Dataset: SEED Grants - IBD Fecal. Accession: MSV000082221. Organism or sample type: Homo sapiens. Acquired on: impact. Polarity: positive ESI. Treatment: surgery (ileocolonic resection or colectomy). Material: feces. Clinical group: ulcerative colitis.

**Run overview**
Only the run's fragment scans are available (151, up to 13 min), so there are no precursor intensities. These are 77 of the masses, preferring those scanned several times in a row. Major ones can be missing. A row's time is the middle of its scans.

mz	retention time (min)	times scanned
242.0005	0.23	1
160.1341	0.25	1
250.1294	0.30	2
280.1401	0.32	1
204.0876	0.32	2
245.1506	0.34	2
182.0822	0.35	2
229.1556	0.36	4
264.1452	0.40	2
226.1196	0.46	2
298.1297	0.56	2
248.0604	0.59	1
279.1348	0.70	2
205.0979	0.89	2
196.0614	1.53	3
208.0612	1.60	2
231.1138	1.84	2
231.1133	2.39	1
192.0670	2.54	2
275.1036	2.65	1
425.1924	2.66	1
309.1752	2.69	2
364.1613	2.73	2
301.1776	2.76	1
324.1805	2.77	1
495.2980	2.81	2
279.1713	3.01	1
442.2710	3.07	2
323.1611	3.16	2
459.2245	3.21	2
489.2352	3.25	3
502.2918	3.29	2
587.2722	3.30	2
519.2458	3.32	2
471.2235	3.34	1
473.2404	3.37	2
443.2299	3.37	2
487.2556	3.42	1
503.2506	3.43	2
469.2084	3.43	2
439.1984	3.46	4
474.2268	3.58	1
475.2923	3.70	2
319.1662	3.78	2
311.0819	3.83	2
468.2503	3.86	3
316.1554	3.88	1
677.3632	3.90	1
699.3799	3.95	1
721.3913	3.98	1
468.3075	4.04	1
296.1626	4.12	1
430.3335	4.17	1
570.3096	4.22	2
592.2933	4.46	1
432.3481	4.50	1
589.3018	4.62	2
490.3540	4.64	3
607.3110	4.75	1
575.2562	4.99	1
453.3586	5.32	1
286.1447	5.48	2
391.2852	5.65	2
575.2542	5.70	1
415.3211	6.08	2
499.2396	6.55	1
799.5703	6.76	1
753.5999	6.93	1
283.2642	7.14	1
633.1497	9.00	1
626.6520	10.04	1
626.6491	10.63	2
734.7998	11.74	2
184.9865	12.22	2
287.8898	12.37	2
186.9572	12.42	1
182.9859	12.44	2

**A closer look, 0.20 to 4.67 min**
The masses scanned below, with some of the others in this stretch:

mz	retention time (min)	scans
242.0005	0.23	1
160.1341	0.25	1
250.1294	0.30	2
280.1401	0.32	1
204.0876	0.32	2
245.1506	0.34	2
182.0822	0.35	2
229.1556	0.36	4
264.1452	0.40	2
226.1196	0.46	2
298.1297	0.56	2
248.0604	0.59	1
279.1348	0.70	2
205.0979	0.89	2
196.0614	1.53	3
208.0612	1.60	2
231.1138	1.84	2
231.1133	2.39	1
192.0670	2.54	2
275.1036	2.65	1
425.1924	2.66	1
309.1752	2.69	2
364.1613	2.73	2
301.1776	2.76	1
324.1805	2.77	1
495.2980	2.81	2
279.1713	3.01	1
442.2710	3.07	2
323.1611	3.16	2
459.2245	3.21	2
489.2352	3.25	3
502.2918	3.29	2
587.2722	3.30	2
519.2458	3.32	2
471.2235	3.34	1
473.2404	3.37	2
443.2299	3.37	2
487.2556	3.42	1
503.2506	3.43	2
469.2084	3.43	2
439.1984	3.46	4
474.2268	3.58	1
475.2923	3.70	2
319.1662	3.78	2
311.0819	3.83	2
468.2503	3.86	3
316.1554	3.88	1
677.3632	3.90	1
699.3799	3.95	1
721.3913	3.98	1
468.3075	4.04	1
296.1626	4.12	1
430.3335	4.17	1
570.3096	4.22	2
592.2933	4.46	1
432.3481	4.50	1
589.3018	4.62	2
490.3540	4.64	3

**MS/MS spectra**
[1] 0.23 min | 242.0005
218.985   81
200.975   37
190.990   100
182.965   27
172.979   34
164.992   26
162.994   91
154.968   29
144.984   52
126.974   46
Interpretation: Reads as inorganic or metal-containing ion. Estimated probability 0.80.

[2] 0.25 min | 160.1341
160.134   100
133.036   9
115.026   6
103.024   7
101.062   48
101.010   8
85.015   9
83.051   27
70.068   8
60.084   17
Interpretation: Tentative composition C8H18NO2+. A better scan would help confirm this.

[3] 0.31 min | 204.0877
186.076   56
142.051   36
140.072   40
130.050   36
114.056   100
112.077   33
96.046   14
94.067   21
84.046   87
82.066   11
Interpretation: Tentatively 1-(2,3-dihydroxypropyl)-5-oxopyrrolidine-2-carboxylic acid, O=C(O)C1CCC(=O)N1CC(O)CO (C8H13NO5, [M+H]+). Estimated probability 0.52. Likely class: Carboxylic acids and derivatives.
Structure candidates for C8H13NO5 [M+H]+, most likely first:
0.52 1-(2,3-dihydroxypropyl)-5-oxopyrrolidine-2-carboxylic acid, O=C(O)C1CCC(=O)N1CC(O)CO
0.04 3-hydroxy-2-(4-hydroxy-2-oxopyrrolidin-1-yl)butanoic acid, CC(O)C(C(=O)O)N1CC(O)CC1=O
0.03 O=C(O)CN1C(=O)CCC1C(O)CO (in silico)
0.41 none of these
Assigned peaks:
82.066 C5H8N+
96.046 C5H6NO+
112.077 C6H10NO+ (C2H4O4 lost)
114.056 C5H8NO2+ (C3H6O3 lost)
130.050 C5H8NO3+ (C3H6O2 lost)
140.072 C7H10NO2+ (CH2O2 + H2O lost)
142.051 C6H8NO3+ (C2H6O2 lost)
186.076 C8H12NO4+ (H2O lost)

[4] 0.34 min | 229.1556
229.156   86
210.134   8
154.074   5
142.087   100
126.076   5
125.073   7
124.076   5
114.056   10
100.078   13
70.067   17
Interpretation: Tentatively Tmap, CC(C(=O)N1CCCC1C(=O)[O-])[N+](C)(C)C (C11H21N2O3, [M]+). Estimated probability 0.66. Likely class: Carboxylic acids and derivatives.
Structure candidates for C11H20N2O3 [M]+, most likely first:
0.66 Tmap, CC(C(=O)N1CCCC1C(=O)[O-])[N+](C)(C)C
0.34 none of these
Assigned peaks:
114.056 C5H8NO2+
124.076 C7H10NO+
142.087 C7H12NO2+ (C4H9NO lost)
229.156 C11H21N2O3+ precursor

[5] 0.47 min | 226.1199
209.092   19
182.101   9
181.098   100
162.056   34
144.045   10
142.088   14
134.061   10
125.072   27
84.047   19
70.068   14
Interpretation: C10H16N3O3+; most likely C10H15N3O3 as [M+H]+. No structure assigned. Estimated probability 0.77. Likely class: Carboxylic acids and derivatives.
Structure candidates, most likely first:
0.17 NC(=O)CCC1NC(=O)C2CCCN2C1=O as [M+H]+ (in silico)
0.06 NC(=O)C1CCC(=O)N2CCCC2C(=O)N1 as [M+H]+
0.03 1,7-diazatricyclo[7.3.0.03,7]dodecane-2,6,8-trione, O=C1C2CCC(=O)N2C(=O)C2CCCN12 as [M+NH4]+
0.74 none of these
Assigned peaks:
125.072 C6H9N2O+
134.061 C8H8NO+ (C2H8N2O2 lost)
142.088 C7H12NO2+ (C3H4N2O lost)
144.045 C9H6NO+
162.056 C9H8NO2+
181.098 C9H13N2O2+ (CH3NO lost)
209.092 C10H13N2O3+ (NH3 lost)

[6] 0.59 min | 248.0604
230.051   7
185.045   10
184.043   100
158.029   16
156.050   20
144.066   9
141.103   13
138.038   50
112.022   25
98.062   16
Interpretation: Tentative composition C9H14NO5S+. Estimated probability 0.67. Likely class: Carboxylic acids and derivatives.
Assigned peaks:
98.062 C5H8NO+
112.022 C5H6NS+
138.038 C7H8NS+
144.066 C6H10NO3+
156.050 C7H10NOS+ (C2H4O4 lost)
184.043 C8H10NO2S+ (CH2O2 + H2O lost)
230.051 C9H12NO4S+ (H2O lost)

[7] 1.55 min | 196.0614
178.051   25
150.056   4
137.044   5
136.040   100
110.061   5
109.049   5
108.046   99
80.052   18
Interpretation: [M+H]+ of C9H9NO4, probably N-Acetyl Mesalazine, CC(=O)Nc1ccc(O)c(C(=O)O)c1. Estimated probability 0.86. Likely class: Benzene and substituted derivatives.
Structure candidates for C9H9NO4 [M+H]+, most likely first:
0.86 N-Acetyl Mesalazine, CC(=O)Nc1ccc(O)c(C(=O)O)c1
0.14 none of these
Assigned peaks:
108.046 C6H6NO+ (C3H4O3 lost)
110.061 C6H8NO+ (C3H2O3 lost)
136.040 C7H6NO2+ (C2H4O2 lost)
150.056 C8H8NO2+ (CH2O2 lost)
178.051 C9H8NO3+ (H2O lost)

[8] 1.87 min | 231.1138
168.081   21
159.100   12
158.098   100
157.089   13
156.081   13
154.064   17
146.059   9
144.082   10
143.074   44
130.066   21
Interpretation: C13H14N2O2, seen as [M+H]+. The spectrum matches Tetrahydroharman-3-carboxylic acid, CC1NC(C(=O)O)Cc2c1[nH]c1ccccc21 (MSI level 2). Isomers are not excluded. Class: Harmala alkaloids.
Assigned peaks:
130.066 C9H8N+ indolylmethyl (quinolinium)
143.074 C10H9N+•
144.082 C10H10N+ (C3H5NO2 lost)
156.081 C11H10N+ (C2H5NO2 lost)
157.089 C11H11N+•
158.098 C11H12N+ (C2H3NO2 lost)
168.081 C12H10N+ (CH5NO2 lost)

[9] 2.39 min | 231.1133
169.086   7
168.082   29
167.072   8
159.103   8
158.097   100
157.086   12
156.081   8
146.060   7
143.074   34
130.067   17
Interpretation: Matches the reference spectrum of Tetrahydroharman-3-carboxylic acid. Formula C13H14N2O2, ion [M+H]+, structure CC1NC(C(=O)O)Cc2c1[nH]c1ccccc21. Regioisomers cannot be ruled out by MS2. Compound class: Alkaloids and derivatives > Harmala alkaloids.
Assigned peaks:
143.074 C10H9N+•
146.060 C9H8NO+ (C4H7NO lost)
156.081 C11H10N+ (C2H5NO2 lost)
158.097 C11H12N+ (C2H3NO2 lost)
168.082 C12H10N+ (CH5NO2 lost)

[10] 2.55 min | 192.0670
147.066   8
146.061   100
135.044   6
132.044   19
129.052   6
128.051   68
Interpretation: Tentatively (2-oxo-2,3-dihydro-1H-indol-3-yl)acetic acid, O=C(O)CC1C(O)=Nc2ccccc21 (C10H9NO3, [M+H]+). A better scan would help confirm this. Estimated probability 0.67.
Structure candidates for C10H9NO3 [M+H]+, most likely first:
0.67 (2-oxo-2,3-dihydro-1H-indol-3-yl)acetic acid, O=C(O)CC1C(O)=Nc2ccccc21
0.33 none of these
Assigned peaks:
128.051 C9H6N+ (CH2O2 + H2O lost)
132.044 C8H6NO+ (C2H4O2 lost)
135.044 C8H7O2+ (C2H3NO lost)
146.061 C9H8NO+ (CH2O2 lost)

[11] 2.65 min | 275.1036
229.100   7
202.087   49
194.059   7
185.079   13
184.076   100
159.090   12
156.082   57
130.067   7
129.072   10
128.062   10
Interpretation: Level 4: C14H14N2O4 | [M+H]+.
Assigned peaks:
128.062 C10H8+•
130.067 C9H8N+
156.082 C11H10N+
184.076 C12H10NO+ (C2H5NO3 lost)
202.087 C12H12NO2+ (C2H3NO2 lost)

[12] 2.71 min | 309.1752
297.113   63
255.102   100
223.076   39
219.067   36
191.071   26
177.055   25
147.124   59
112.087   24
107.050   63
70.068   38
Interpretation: Reads as metal adduct ion. Estimated probability 0.55.

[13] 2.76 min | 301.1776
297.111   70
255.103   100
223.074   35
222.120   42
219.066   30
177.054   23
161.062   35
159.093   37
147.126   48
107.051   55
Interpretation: Small ions: 107.051 C7H7O+. No confident formula. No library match.

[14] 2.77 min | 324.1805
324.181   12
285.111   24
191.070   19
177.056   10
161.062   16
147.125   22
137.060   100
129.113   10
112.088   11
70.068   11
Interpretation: Small ions: 147.125 C5H15N4O+, 129.113 C5H13N4+. No confident formula. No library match.

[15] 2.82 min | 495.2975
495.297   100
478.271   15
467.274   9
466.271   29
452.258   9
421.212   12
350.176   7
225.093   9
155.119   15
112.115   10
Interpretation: C28H39N4O4+; most likely C28H38N4O4 as [M+H]+. No structure assigned. Estimated probability 0.77. Likely class: Macrolactams.
Structure candidates for C28H38N4O4 [M+H]+, most likely first:
0.17 O=C1CC2NCCCNCCCCN(CCCN1)C(=O)CCc1ccc(O)c(c1)Oc1ccc2cc1 (in silico)
0.83 none of these
Assigned peaks:
155.119 C8H15N2O+
225.093 C15H13O2+
350.176 C22H24NO3+
421.212 C25H29N2O4+ (C3H10N2 lost)
452.258 C26H34N3O4+ (C2H5N lost)
466.271 C27H36N3O4+ (CH3N lost)
478.271 C28H36N3O4+ (NH3 lost)
495.297 C28H39N4O4+ precursor

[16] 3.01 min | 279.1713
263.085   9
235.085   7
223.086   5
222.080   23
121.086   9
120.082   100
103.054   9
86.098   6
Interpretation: [M+H]+ of C15H22N2O3; a weak lead is 2-[[(2S)-2-amino-3-phenylpropanoyl]amino]hexanoic acid, CCCCC(NC(=O)C(N)Cc1ccccc1)C(=O)O or something close to it. Estimated probability 0.52. Likely class: Carboxylic acids and derivatives.
Assigned peaks:
103.054 C8H7+
120.082 C8H10N+

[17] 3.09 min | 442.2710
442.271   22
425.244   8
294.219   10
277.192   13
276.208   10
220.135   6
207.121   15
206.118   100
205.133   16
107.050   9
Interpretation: C25H36N3O4+; most likely C25H35N3O4 as [M+H]+. No structure assigned. Estimated probability 0.88. Likely class: Phenols.
Structure candidates for C25H35N3O4 [M+H]+, most likely first:
0.11 NCCCCN(CCCNC(=O)CCc1ccc(O)cc1)C(=O)CCc1ccc(O)cc1 (in silico)
0.05 O=C(CCc1ccc(O)cc1)NCCCCNCCCNC(=O)CCc1ccc(O)cc1 (in silico)
0.84 none of these
Assigned peaks:
107.050 C7H7O+
205.133 C12H17N2O+
206.118 C12H16NO2+
220.135 C13H18NO2+
276.208 C16H26N3O+
277.192 C16H25N2O2+
294.219 C16H28N3O2+
425.244 C25H33N2O4+ (NH3 lost)
442.271 C25H36N3O4+ precursor

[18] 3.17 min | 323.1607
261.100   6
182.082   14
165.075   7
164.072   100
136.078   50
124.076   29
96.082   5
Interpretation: Tentative composition C16H23N2O5+. Estimated probability 0.51.
Assigned peaks:
96.082 C6H10N+
124.076 C7H10NO+
164.072 C9H10NO2+
182.082 C9H12NO3+

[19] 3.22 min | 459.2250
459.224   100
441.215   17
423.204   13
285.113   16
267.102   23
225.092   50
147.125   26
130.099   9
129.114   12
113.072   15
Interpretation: C23H31N4O6+; most likely C23H30N4O6 as [M+H]+. No structure assigned. Estimated probability 0.84.
Assigned peaks:
113.072 C5H9N2O+
129.114 C5H13N4+
130.099 C5H12N3O+
147.125 C5H15N4O+
225.092 C15H13O2+
267.102 C17H15O3+
285.113 C17H17O4+
423.204 C23H27N4O4+ (2 H2O lost)
441.215 C23H29N4O5+ (H2O lost)
459.224 C23H31N4O6+ precursor

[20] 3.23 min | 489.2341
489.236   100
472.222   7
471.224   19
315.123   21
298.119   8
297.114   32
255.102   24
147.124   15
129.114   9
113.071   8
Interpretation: Losses from the precursor: H2O to 471.224. Small ions: 147.124 C5H15N4O+, 129.114 C5H13N4+, 113.071 C5H9N2O+. No confident formula. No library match.

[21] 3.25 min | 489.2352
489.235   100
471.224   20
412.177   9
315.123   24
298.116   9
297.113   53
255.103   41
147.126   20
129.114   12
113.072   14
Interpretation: Losses from the precursor: H2O to 471.224. Small ions: 147.126 C5H15N4O+, 113.072 C5H9N2O+. Formula candidates: C24H33N4O7+, score 0.26. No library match.

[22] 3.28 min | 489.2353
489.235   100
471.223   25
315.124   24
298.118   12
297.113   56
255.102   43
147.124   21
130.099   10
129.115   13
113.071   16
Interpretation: Small ions: 147.124 C5H15N4O+, 113.071 C5H9N2O+. Formula candidates: C24H33N4O7+, score 0.28. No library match.

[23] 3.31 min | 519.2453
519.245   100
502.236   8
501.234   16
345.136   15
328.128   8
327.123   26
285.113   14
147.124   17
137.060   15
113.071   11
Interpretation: Losses from the precursor: H2O to 501.234. Small ions: 147.124 C5H15N4O+, 113.071 C5H9N2O+. No confident formula. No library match.

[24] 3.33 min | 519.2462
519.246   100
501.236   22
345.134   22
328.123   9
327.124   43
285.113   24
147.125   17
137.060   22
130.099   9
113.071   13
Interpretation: Losses from the precursor: H2O to 501.236. Small ions: 147.125 C5H15N4O+, 113.071 C5H9N2O+. Formula candidates: C25H35N4O8+, score 0.11. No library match.

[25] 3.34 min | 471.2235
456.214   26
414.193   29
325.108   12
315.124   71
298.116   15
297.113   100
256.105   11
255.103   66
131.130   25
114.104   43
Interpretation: Small ions: 131.130 C5H15N4+. No confident formula. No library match.

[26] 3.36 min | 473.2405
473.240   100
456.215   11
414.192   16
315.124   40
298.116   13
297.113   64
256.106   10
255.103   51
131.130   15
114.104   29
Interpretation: Losses from the precursor: NH3 to 456.215. Formula candidates: C24H33N4O6+, score 0.75. If right, neutral C24H32N4O6, [M+H]+. Under C24H33N4O6+: peaks explained: 456.215 C24H30N3O6+, 414.192 C23H28NO6+, 315.124 C18H19O5+, 297.113 C18H17O4+, 255.103 C16H15O3+, 131.130 C5H15N4+, 114.104 C5H12N3+. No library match.

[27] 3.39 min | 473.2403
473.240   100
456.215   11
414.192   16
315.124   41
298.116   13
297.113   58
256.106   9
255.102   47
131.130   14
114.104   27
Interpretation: Losses from the precursor: NH3 to 456.215. Formula candidates: C24H33N4O6+, score 0.72. If right, neutral C24H32N4O6, [M+H]+. Under C24H33N4O6+: assigned ions: 456.215 C24H30N3O6+, 414.192 C23H28NO6+, 315.124 C18H19O5+, 297.113 C18H17O4+, 255.102 C16H15O3+, 131.130 C5H15N4+, 114.104 C5H12N3+. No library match.

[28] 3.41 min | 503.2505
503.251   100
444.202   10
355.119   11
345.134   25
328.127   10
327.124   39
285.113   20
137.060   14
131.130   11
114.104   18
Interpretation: C25H35N4O7+; most likely C25H34N4O7 as [M+H]+. No structure assigned. Estimated probability 0.74.
Assigned peaks:
114.104 C5H12N3+
131.130 C5H15N4+
137.060 C8H9O2+
285.113 C17H17O4+
327.124 C19H19O5+
345.134 C19H21O6+
355.119 C20H19O6+
444.202 C24H30NO7+ (CH5N3 lost)
503.251 C25H35N4O7+ precursor

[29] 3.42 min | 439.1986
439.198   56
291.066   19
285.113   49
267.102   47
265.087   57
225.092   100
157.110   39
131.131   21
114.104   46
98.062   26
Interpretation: Tentative composition C23H27N4O5+. Estimated probability 0.67.
Structure candidates for C23H26N4O5 [M+H]+, most likely first:
0.18 NC(N)=NCCCCNC(=O)C1c2cc(C=CC(=O)O)ccc2OC1c1ccc(O)cc1
0.06 NC(N)=NCCCCNC(=O)C=Cc1ccc2c(c1)C(C(=O)O)C(c1ccc(O)cc1)O2
0.76 none of these
Assigned peaks:
98.062 C5H8NO+
114.104 C5H12N3+
157.110 C6H13N4O+
225.092 C15H13O2+
265.087 C17H13O3+
285.113 C17H17O4+
291.066 C18H11O4+
439.198 C23H27N4O5+ precursor

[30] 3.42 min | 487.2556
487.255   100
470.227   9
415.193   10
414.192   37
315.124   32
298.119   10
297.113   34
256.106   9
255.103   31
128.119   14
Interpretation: Formula candidates: C25H35N4O6+, score 0.36. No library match.

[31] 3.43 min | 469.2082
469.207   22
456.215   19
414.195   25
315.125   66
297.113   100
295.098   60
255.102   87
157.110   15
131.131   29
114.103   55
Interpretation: C24H29N4O6+; most likely C24H28N4O6 as [M+H]+. No structure assigned. A better scan would help confirm this. Estimated probability 0.76.
Assigned peaks:
114.103 C5H12N3+
131.131 C5H15N4+
157.110 C6H13N4O+
255.102 C16H15O3+
295.098 C18H15O4+
297.113 C18H17O4+
315.125 C18H19O5+
414.195 C23H28NO6+ (CHN3 lost)
469.207 C24H29N4O6+ precursor

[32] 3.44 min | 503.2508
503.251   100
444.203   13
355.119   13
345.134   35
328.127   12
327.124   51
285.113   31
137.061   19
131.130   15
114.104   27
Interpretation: C25H35N4O7+; most likely C25H34N4O7 as [M+H]+. No structure assigned. Estimated probability 0.74.
Assigned peaks:
114.104 C5H12N3+
131.130 C5H15N4+
137.061 C8H9O2+
285.113 C17H17O4+
327.124 C19H19O5+
345.134 C19H21O6+
355.119 C20H19O6+
444.203 C24H30NO7+ (CH5N3 lost)
503.251 C25H35N4O7+ precursor

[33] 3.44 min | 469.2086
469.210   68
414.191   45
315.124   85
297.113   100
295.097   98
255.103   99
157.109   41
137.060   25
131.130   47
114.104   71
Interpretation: C24H29N4O6+; most likely C24H28N4O6 as [M+H]+. No structure assigned. A better scan would help confirm this. Estimated probability 0.77.
Assigned peaks:
114.104 C5H12N3+
131.130 C5H15N4+
137.060 C8H9O2+
157.109 C6H13N4O+
255.103 C16H15O3+
295.097 C18H15O4+
297.113 C18H17O4+
315.124 C18H19O5+
414.191 C23H28NO6+ (CHN3 lost)
469.210 C24H29N4O6+ precursor

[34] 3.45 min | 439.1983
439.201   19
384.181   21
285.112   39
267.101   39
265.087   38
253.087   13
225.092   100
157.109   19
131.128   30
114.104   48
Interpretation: Tentative composition C23H27N4O5+. Estimated probability 0.67.
Structure candidates for C23H26N4O5 [M+H]+, most likely first:
0.18 NC(N)=NCCCCNC(=O)C1c2cc(C=CC(=O)O)ccc2OC1c1ccc(O)cc1
0.06 NC(N)=NCCCCNC(=O)C=Cc1ccc2c(c1)C(C(=O)O)C(c1ccc(O)cc1)O2
0.76 none of these
Assigned peaks:
157.109 C6H13N4O+
225.092 C15H13O2+
253.087 C16H13O3+
265.087 C17H13O3+
285.112 C15H15N3O3+•
439.201 C23H27N4O5+ precursor

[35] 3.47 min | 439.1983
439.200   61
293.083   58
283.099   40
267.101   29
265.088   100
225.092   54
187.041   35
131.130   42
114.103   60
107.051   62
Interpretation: C23H27N4O5+; most likely C23H26N4O5 as [M+H]+. No structure assigned. Estimated probability 0.78.
Structure candidates for C23H26N4O5 [M+H]+, most likely first:
0.11 N=C(N)NCCCCNC(=O)C1(Cc2ccc(O)cc2)OC(=O)C(O)=C1c1ccccc1 (in silico)
0.07 NC(N)=NCCCCNC(=O)C1c2cc(C=CC(=O)O)ccc2OC1c1ccc(O)cc1
0.05 N=C(N)NCCCCNC(=O)C1C(=Cc2ccc(O)cc2)C(=O)OC1c1ccc(O)cc1 (in silico)
0.77 none of these
Assigned peaks:
107.051 C7H7O+
114.103 C5H12N3+
131.130 C5H15N4+
187.041 C11H7O3+
225.092 C15H13O2+
265.088 C17H13O3+
283.099 C17H15O4+
293.083 C18H13O4+
439.200 C23H27N4O5+ precursor

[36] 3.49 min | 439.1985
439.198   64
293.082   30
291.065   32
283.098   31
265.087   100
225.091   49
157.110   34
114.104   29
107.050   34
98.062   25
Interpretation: [M+H]+ of C23H26N4O5; a weak lead is NC(N)=NCCCCNC(=O)C1c2cc(C=CC(=O)O)ccc2OC1c1ccc(O)cc1 or something close to it. Estimated probability 0.50.
Structure candidates for C23H26N4O5 [M+H]+, most likely first:
0.38 NC(N)=NCCCCNC(=O)C1c2cc(C=CC(=O)O)ccc2OC1c1ccc(O)cc1
0.07 NC(N)=NCCCCNC(=O)C=Cc1ccc2c(c1)C(C(=O)O)C(c1ccc(O)cc1)O2
0.03 N=C(N)NCCCCNC(=O)C1C(=Cc2ccc(O)cc2)C(=O)OC1c1ccc(O)cc1 (in silico)
0.52 none of these
Assigned peaks:
107.050 C7H7O+
114.104 C5H12N3+
157.110 C6H13N4O+
225.091 C15H13O2+
265.087 C17H13O3+
283.098 C17H15O4+
291.065 C16H9N3O3+•
293.082 C18H13O4+
439.198 C23H27N4O5+ precursor

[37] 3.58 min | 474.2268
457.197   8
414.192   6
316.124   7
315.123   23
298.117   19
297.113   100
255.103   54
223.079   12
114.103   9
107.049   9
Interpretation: Tentative composition C24H32N3O7+. Estimated probability 0.81.
Assigned peaks:
107.049 C7H7O+
114.103 C5H12N3+
255.103 C16H15O3+
297.113 C18H17O4+
414.192 C23H28NO6+ (CH4N2O lost)
457.197 C24H29N2O7+ (NH3 lost)

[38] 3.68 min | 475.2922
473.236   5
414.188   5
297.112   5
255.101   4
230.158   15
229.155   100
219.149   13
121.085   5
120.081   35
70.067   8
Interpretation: C25H39N4O5+; most likely C25H38N4O5 as [M+H]+. No structure assigned. Estimated probability 0.99.
Structure candidates for C25H38N4O5 [M+H]+, most likely first:
0.12 CCC(C)C(NC(=O)C1CCCN1C(=O)C(Cc1ccccc1)NC(=O)C(N)C(C)C)C(=O)O (in silico)
0.05 CC(C)CC(NC(=O)C1CCCN1C(=O)C(Cc1ccccc1)NC(=O)C(N)C(C)C)C(=O)O (in silico)
0.83 none of these
Assigned peaks:
120.081 C8H10N+
219.149 C13H19N2O+
229.155 C11H21N2O3+

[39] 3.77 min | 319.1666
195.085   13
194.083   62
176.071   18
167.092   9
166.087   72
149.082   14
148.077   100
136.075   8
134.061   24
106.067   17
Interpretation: C17H23N2O4+; most likely C17H22N2O4 as [M+H]+. No structure assigned. Estimated probability 0.88.
Assigned peaks:
134.061 C8H8NO+
148.077 C9H10NO+
166.087 C9H12NO2+
176.071 C10H10NO2+
194.083 C10H12NO3+

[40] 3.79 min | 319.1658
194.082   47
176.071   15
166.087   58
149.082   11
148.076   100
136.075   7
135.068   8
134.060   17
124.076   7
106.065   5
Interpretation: C17H23N2O4+; most likely C17H22N2O4 as [M+H]+. No structure assigned. Estimated probability 0.88.
Assigned peaks:
106.065 C7H8N+
124.076 C7H10NO+
134.060 C8H8NO+
148.076 C9H10NO+
166.087 C9H12NO2+
176.071 C10H10NO2+
194.082 C10H12NO3+

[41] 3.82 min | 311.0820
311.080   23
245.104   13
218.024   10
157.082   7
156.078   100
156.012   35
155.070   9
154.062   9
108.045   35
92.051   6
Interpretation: [M+H]+ of C12H14N4O4S, probably Sulfadimethoxine, COc1cc(NS(=O)(=O)c2ccc(N)cc2)nc(OC)n1. Estimated probability 0.79. Likely class: Benzene and substituted derivatives.
Structure candidates for C12H14N4O4S [M+H]+, most likely first:
0.79 Sulfadimethoxine, COc1cc(NS(=O)(=O)c2ccc(N)cc2)nc(OC)n1
0.09 sulphamoprine, COc1cc(OC)nc(NS(=O)(=O)c2ccc(N)cc2)n1
0.05 Sulfadoxine, COc1ncnc(NS(=O)(=O)c2ccc(N)cc2)c1OC
0.07 none of these
Assigned peaks:
108.045 C6H6NO+
154.062 C6H8N3O2+ (piece *Nc1cc(OC)nc(OC)n1)
155.070 C8H11O3+
156.012 C6H6NO2S+ (piece *S(=O)(=O)c1ccc(N)cc1)
156.078 C6H10N3O2+ (piece *Nc1cc(OC)nc(OC)n1)
218.024 C6H8N3O4S+ (piece *S(=O)(=O)Nc1cc(OC)nc(OC)n1)
245.104 C12H13N4O2+ (H2O2S lost)
311.080 C12H15N4O4S+ precursor

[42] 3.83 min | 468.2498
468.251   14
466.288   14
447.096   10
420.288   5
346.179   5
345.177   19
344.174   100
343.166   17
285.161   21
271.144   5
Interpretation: Tentative composition C26H34N3O5+. A better scan would help confirm this. Estimated probability 0.74.
Assigned peaks:
271.144 C16H19N2O2+
285.161 C17H21N2O2+
343.166 C19H23N2O4+
344.174 C19H24N2O4+•
468.251 C26H34N3O5+ precursor

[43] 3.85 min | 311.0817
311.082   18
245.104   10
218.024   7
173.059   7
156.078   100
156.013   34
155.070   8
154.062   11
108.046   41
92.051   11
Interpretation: [M+H]+ of C12H14N4O4S, probably Sulfadimethoxine, COc1cc(NS(=O)(=O)c2ccc(N)cc2)nc(OC)n1. Estimated probability 0.79. Likely class: Benzene and substituted derivatives.
Structure candidates for C12H14N4O4S [M+H]+, most likely first:
0.79 Sulfadimethoxine, COc1cc(NS(=O)(=O)c2ccc(N)cc2)nc(OC)n1
0.09 sulphamoprine, COc1cc(OC)nc(NS(=O)(=O)c2ccc(N)cc2)n1
0.05 Sulfadoxine, COc1ncnc(NS(=O)(=O)c2ccc(N)cc2)c1OC
0.07 none of these
Assigned peaks:
92.051 C6H6N+ (piece *c1ccc(N)cc1)
108.046 C6H6NO+
154.062 C6H8N3O2+ (piece *Nc1cc(OC)nc(OC)n1)
155.070 C8H11O3+
156.013 C6H6NO2S+ (piece *S(=O)(=O)c1ccc(N)cc1)
156.078 C6H10N3O2+ (piece *Nc1cc(OC)nc(OC)n1)
218.024 C6H8N3O4S+ (piece *S(=O)(=O)Nc1cc(OC)nc(OC)n1)
245.104 C12H13N4O2+ (H2O2S lost)
311.082 C12H15N4O4S+ precursor

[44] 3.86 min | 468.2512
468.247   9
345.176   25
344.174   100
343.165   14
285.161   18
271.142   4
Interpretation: Formula candidates: C26H34N3O5+, score 0.50. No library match.

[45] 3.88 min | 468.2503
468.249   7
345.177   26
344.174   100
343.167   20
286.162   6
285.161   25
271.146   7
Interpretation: Tentative composition C26H34N3O5+. May be an in-source fragment. Estimated probability 0.83.
Assigned peaks:
271.146 C16H19N2O2+
285.161 C17H21N2O2+
343.167 C19H23N2O4+
344.174 C19H24N2O4+•
468.249 C26H34N3O5+ precursor

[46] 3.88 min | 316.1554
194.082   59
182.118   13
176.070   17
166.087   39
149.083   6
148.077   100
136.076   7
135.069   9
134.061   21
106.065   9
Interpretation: Tentative composition C18H22NO4+. Estimated probability 0.85.
Assigned peaks:
106.065 C7H8N+
134.061 C8H8NO+
136.076 C8H10NO+
148.077 C9H10NO+
166.087 C9H12NO2+
182.118 C10H16NO2+
194.082 C10H12NO3+

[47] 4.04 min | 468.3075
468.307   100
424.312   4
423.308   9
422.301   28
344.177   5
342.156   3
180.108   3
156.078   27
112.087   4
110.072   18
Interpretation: C24H42N3O6+; most likely C24H41N3O6 as [M+H]+. No structure assigned. Estimated probability 0.94.
Assigned peaks:
110.072 C5H8N3+
112.087 C5H10N3+
156.078 C6H10N3O2+
422.301 C23H40N3O4+ (CH2O2 lost)
468.307 C24H42N3O6+ precursor

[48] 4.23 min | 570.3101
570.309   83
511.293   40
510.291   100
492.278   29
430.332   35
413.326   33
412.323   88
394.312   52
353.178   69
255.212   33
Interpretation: C29H48NO8S+; most likely C29H47NO8S as [M+H]+. No structure assigned. Estimated probability 0.90. Likely class: Steroids and steroid derivatives.
Assigned peaks:
255.212 C19H27+
353.178 C19H29O4S+
394.312 C27H40NO+
412.323 C27H42NO2+
430.332 C27H44NO3+
510.291 C27H44NO6S+ (C2H4O2 lost)
570.309 C29H48NO8S+ precursor

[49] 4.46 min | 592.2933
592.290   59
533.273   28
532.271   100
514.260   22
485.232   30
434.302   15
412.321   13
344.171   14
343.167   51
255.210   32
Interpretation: C29H47NNaO8S+; most likely C29H47NO8S as [M+Na]+. No structure assigned. Estimated probability 0.81. Likely class: Steroids and steroid derivatives. This ion alone may not settle the call.
Assigned peaks:
532.271 C27H43NNaO6S+ (C2H4O2 lost)
592.290 C29H47NNaO8S+ precursor

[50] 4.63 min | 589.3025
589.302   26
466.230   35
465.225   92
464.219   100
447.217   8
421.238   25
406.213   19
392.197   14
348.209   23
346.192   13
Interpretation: C33H41N4O6+; most likely C33H40N4O6 as [M+H]+. No structure assigned. Estimated probability 0.87. Likely class: Tetrapyrroles and derivatives.
Structure candidates for C33H40N4O6 [M+H]+, most likely first:
0.13 CC=C1C(=CC2=NC(=Cc3[nH]c(CC4NC(=O)C(CC)=C4C)c(C)c3CCC(=O)O)C(CCC(=O)O)=C2C)NC(=O)C1C (in silico)
0.87 none of these
Assigned peaks:
346.192 C22H24N3O+
348.209 C22H26N3O+
392.197 C23H26N3O3+
406.213 C24H28N3O3+
447.217 C28H31O5+
464.219 C26H30N3O5+
589.302 C33H41N4O6+ precursor

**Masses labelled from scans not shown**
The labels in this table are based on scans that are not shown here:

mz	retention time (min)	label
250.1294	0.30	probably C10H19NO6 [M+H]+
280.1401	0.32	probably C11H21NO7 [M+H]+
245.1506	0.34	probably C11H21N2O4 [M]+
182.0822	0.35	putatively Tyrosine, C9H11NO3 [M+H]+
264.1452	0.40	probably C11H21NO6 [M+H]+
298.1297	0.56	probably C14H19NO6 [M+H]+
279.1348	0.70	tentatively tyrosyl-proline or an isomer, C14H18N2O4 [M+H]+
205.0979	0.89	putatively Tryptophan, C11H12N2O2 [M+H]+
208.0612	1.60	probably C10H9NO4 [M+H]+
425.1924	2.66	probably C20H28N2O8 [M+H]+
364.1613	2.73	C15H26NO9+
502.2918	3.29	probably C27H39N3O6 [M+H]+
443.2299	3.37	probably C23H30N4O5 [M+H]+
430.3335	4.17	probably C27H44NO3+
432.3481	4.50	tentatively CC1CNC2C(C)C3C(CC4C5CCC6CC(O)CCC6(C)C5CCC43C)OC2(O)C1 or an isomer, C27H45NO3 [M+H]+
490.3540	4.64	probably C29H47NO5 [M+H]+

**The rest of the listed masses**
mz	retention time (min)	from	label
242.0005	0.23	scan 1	probably an inorganic or metal-containing ion
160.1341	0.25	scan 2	tentatively C8H18NO2+
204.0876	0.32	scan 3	tentatively 1-(2,3-dihydroxypropyl)-5-oxopyrrolidine-2-carboxylic acid, C8H13NO5 [M+H]+
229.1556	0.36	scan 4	tentatively Tmap, C11H21N2O3 [M]+
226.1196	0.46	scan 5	probably C10H15N3O3 [M+H]+
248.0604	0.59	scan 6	tentatively C9H14NO5S+
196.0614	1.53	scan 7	likely N-Acetyl Mesalazine, C9H9NO4 [M+H]+
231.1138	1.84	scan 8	putatively Tetrahydroharman-3-carboxylic acid, C13H14N2O2 [M+H]+
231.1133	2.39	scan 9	putatively Tetrahydroharman-3-carboxylic acid, C13H14N2O2 [M+H]+
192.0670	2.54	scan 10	tentatively (2-oxo-2,3-dihydro-1H-indol-3-yl)acetic acid, C10H9NO3 [M+H]+
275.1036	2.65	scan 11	probably C14H14N2O4 [M+H]+
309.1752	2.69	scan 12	probably a metal adduct ion
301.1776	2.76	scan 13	no label
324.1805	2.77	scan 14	no label
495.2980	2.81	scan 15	probably C28H38N4O4 [M+H]+
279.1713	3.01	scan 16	tentatively 2-[[(2S)-2-amino-3-phenylpropanoyl]amino]hexanoic acid or an isomer, C15H22N2O3 [M+H]+
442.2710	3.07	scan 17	probably C25H35N3O4 [M+H]+
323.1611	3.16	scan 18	tentatively C16H23N2O5+
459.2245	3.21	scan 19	probably C23H30N4O6 [M+H]+
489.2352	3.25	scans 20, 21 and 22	no label
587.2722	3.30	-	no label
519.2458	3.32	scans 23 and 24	no label
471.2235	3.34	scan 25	no label
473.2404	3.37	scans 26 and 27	no label
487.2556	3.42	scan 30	no label
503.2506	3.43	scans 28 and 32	probably C25H34N4O7 [M+H]+
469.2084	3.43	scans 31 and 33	probably C24H28N4O6 [M+H]+
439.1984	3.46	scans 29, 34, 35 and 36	tentatively NC(N)=NCCCCNC(=O)C1c2cc(C=CC(=O)O)ccc2OC1c1ccc(O)cc1 or an isomer, C23H26N4O5 [M+H]+
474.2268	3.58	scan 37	tentatively C24H32N3O7+
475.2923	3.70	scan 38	probably C25H38N4O5 [M+H]+
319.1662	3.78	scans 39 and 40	probably C17H22N2O4 [M+H]+
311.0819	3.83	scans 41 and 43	likely Sulfadimethoxine, C12H14N4O4S [M+H]+, often an added standard
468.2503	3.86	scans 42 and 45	tentatively C26H34N3O5+
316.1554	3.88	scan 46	tentatively C18H22NO4+
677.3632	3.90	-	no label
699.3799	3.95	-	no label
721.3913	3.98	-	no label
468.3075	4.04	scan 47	probably C24H41N3O6 [M+H]+
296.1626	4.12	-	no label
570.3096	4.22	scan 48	probably C29H47NO8S [M+H]+
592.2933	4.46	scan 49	probably C29H47NO8S [M+Na]+
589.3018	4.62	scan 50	probably C33H40N4O6 [M+H]+